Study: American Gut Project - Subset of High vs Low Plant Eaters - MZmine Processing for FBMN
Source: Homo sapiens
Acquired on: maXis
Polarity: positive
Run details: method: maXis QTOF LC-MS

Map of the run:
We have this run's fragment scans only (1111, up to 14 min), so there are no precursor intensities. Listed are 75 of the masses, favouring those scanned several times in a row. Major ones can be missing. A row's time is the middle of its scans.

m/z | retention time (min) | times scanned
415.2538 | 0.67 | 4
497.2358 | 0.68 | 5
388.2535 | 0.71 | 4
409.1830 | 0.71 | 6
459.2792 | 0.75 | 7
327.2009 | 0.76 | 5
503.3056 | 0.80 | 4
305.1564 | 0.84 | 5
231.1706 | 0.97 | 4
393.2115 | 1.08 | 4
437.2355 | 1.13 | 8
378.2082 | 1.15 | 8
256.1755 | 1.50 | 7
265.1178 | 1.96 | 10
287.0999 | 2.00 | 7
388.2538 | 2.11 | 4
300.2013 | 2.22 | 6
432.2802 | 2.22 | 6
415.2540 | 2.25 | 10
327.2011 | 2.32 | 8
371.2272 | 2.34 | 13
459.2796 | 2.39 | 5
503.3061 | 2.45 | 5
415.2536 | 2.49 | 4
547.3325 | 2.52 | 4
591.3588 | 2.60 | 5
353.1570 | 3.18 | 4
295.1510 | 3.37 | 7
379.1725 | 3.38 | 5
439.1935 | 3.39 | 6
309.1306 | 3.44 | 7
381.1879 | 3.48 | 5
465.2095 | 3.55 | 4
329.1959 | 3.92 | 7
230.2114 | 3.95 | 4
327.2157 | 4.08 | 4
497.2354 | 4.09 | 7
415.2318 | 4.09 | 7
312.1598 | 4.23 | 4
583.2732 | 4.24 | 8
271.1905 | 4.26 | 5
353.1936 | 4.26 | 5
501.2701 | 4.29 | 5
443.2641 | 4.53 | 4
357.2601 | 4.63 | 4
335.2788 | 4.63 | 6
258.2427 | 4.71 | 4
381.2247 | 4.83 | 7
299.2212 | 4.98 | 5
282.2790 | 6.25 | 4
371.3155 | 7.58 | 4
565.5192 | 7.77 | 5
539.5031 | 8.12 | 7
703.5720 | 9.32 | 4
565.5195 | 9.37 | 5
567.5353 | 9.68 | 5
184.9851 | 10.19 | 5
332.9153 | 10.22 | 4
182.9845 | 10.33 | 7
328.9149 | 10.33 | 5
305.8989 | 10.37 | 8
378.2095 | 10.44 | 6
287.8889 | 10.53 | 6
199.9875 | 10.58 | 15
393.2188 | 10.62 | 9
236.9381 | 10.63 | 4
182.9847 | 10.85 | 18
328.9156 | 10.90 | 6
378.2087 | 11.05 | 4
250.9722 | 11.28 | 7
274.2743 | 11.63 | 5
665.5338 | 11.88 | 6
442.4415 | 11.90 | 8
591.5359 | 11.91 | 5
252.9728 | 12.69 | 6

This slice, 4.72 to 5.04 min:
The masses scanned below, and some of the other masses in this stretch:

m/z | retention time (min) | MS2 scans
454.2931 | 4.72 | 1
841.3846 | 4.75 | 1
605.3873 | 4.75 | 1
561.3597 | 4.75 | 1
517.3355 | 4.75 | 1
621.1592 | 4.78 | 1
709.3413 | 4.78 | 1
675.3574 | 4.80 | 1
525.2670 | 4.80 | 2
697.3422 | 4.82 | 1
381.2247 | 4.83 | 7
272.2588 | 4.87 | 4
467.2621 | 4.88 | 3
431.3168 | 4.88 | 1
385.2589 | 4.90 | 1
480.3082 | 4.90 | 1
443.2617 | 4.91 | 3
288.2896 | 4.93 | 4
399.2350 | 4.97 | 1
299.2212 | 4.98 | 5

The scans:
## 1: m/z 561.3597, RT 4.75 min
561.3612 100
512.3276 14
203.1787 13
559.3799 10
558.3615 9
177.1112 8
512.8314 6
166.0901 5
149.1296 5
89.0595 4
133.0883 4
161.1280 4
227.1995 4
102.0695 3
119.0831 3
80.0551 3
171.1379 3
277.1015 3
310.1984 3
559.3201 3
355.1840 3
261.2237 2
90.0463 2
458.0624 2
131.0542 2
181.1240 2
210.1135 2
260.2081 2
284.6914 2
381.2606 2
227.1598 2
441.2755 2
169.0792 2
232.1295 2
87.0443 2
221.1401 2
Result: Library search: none. No formula scored well. By mass alone: 161.1280 C7H17N2O2+, 89.0595 C4H9O2+.

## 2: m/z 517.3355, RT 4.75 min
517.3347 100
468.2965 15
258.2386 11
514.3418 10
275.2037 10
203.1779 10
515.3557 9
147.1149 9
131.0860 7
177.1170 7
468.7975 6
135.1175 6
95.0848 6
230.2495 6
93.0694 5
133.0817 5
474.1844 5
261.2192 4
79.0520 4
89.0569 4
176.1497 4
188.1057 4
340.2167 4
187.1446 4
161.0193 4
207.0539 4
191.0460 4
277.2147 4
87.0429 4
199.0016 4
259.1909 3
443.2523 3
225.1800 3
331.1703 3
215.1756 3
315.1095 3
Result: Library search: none. No formula scored well. By mass alone: 95.0848 C7H11+, 93.0694 C7H9+.

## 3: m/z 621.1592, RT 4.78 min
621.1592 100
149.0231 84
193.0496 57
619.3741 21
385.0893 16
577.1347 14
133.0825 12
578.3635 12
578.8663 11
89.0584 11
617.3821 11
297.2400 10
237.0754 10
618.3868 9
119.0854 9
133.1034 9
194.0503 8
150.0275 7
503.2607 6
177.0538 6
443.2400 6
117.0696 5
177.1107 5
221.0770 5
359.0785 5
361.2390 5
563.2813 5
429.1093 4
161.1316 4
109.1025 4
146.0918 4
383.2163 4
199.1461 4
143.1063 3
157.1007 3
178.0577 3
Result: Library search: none. No formula scored well. By mass alone: 119.0854 C9H11+, 117.0696 C9H9+.

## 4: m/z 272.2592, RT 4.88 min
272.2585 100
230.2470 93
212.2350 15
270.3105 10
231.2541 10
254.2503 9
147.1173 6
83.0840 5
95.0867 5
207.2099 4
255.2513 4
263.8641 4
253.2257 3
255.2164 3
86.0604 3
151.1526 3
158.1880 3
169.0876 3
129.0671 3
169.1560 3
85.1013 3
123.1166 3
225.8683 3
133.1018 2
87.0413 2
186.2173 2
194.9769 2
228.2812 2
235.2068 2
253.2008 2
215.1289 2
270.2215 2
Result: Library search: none. Formula candidates: C16H34NO2+ 0.25. Mass differences fit C2H2O to 230.2470.

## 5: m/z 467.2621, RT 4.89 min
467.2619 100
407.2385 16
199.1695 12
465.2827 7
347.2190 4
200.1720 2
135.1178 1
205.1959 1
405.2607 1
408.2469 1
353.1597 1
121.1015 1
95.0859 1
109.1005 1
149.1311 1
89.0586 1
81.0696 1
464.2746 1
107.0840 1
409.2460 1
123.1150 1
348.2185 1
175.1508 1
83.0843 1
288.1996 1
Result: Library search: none. No formula scored well. Mass differences fit C2H4O2 to 407.2385. By mass alone: 149.1311 C11H17+, 109.1005 C8H13+, 89.0586 C4H9O2+.

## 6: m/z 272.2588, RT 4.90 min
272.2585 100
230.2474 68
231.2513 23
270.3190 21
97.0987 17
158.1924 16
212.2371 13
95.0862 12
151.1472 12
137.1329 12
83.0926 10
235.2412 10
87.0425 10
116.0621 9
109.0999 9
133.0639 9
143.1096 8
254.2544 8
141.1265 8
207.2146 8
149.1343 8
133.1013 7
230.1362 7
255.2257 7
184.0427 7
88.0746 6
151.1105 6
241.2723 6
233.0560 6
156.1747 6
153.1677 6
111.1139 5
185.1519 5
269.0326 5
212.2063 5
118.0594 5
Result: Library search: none. No formula scored well. Mass differences fit C2H2O to 230.2474, C2H4O2 to 212.2371. By mass alone: 141.1265 C9H17O+, 88.0746 C4H10NO+.

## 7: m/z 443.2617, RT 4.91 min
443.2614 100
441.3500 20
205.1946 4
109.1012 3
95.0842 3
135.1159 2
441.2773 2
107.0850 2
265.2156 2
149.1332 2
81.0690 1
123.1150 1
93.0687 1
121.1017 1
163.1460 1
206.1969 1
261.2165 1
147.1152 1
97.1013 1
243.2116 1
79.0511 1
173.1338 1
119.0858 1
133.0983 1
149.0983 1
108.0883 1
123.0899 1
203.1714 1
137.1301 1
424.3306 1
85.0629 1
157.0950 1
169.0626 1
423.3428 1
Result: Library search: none. No formula scored well. By mass alone: 135.1159 C10H15+, 107.0850 C8H11+, 93.0687 C7H9+, 81.0690 C6H9+.

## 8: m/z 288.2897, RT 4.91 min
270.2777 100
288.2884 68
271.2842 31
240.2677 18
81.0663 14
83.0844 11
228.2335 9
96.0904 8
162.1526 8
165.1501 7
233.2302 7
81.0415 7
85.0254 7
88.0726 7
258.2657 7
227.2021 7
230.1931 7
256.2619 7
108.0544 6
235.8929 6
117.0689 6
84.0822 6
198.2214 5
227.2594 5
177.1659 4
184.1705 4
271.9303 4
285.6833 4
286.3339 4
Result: Peaks explained: 270.2777 C17H36NO+, 240.2677 C16H34N+, 83.0844 C6H11+. C17H38NO2+; most likely C17H37NO2 as [M+H]+. No structure assigned. Estimated probability 0.74.

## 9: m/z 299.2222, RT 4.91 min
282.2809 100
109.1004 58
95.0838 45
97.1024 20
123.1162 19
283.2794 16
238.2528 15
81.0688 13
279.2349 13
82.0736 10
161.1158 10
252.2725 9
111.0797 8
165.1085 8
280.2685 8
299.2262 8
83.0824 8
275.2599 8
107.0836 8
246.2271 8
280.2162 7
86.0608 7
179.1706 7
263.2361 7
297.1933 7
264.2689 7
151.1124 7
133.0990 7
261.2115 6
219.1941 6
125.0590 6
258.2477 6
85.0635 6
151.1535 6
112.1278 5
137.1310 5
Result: Ion formula probably C17H31O4+. This scan alone may not settle the call. Some main peaks are unassigned, so the spectrum may be mixed.

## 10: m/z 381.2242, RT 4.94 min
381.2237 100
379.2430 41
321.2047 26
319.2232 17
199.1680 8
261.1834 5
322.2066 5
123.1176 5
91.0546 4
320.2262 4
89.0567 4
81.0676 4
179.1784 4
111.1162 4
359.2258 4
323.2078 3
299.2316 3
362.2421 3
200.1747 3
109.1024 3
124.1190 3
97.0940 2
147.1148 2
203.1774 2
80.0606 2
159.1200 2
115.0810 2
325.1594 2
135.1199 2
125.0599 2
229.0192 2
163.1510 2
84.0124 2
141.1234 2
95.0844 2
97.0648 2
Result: Ion formula probably C19H34NaO6+. This scan alone may not settle the call. Estimated probability 0.78.

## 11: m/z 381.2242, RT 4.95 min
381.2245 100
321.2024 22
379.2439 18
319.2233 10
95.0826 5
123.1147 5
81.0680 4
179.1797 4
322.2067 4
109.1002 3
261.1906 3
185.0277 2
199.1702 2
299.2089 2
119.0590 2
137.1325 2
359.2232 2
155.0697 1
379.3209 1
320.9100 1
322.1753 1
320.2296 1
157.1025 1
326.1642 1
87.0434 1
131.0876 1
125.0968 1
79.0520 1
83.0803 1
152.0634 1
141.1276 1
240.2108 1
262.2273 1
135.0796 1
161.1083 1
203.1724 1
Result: Fragments: 321.2024 C17H30NaO4+, 319.2233 C18H32NaO3+, 137.1325 C10H17+, 109.1002 C8H13+. Ion formula probably C19H34NaO6+. Estimated probability 0.79.

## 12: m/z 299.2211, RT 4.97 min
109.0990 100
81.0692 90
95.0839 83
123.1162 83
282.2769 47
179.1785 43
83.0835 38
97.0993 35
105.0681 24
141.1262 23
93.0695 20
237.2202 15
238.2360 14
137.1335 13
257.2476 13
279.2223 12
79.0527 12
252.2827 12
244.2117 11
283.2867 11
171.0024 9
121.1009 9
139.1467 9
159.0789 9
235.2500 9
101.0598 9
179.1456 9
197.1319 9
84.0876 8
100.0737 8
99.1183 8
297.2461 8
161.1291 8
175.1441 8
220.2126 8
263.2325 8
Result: Ion formula C17H31O4+; adduct and structure open. This scan alone may not settle the call. Some main peaks are unassigned, so the spectrum may be mixed.

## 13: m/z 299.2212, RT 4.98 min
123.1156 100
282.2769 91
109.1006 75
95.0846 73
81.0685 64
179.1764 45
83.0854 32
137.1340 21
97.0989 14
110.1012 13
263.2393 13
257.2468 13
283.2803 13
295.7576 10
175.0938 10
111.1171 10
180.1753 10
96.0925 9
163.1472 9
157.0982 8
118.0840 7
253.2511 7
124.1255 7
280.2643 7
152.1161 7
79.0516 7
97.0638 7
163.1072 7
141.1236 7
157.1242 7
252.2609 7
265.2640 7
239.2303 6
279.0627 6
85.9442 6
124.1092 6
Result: C17H31O4+; most likely C17H30O4 as [M+H]+. No structure assigned. This scan alone may not settle the call. Estimated probability 0.91.

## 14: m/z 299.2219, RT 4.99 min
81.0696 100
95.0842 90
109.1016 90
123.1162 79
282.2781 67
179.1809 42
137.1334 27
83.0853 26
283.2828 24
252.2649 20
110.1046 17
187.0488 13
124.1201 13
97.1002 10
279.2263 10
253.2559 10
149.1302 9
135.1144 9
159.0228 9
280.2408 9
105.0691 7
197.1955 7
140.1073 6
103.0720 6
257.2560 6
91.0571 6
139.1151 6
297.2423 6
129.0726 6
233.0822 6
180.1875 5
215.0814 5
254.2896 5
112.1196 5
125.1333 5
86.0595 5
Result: Ion formula probably C17H31O4+. This scan alone may not settle the call.

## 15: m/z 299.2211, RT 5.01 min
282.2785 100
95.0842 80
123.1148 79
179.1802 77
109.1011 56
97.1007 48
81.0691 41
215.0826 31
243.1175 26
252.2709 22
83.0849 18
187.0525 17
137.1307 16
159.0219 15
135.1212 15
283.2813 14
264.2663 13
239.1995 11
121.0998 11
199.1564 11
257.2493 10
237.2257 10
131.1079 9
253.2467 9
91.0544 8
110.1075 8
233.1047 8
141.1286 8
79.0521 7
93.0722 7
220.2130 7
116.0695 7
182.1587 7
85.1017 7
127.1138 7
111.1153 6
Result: Ion formula probably C17H31O4+. This scan alone may not settle the call.

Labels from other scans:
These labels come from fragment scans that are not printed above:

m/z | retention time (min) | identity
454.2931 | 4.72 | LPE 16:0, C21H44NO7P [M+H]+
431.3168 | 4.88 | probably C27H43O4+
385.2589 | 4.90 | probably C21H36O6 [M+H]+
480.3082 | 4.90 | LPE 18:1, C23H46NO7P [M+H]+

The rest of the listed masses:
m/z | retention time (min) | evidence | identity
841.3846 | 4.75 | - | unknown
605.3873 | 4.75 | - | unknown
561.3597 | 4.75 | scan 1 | unknown
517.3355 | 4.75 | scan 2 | unknown
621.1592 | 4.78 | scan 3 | unknown
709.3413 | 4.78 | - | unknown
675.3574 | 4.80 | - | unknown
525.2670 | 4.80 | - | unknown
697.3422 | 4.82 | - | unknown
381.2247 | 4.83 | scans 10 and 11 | tentatively C19H34NaO6+
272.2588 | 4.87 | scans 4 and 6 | unknown
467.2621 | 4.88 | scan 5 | unknown
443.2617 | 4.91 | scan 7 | unknown
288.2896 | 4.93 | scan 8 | probably C17H37NO2 [M+H]+
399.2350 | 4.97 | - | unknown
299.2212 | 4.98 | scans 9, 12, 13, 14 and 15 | probably C17H30O4 [M+H]+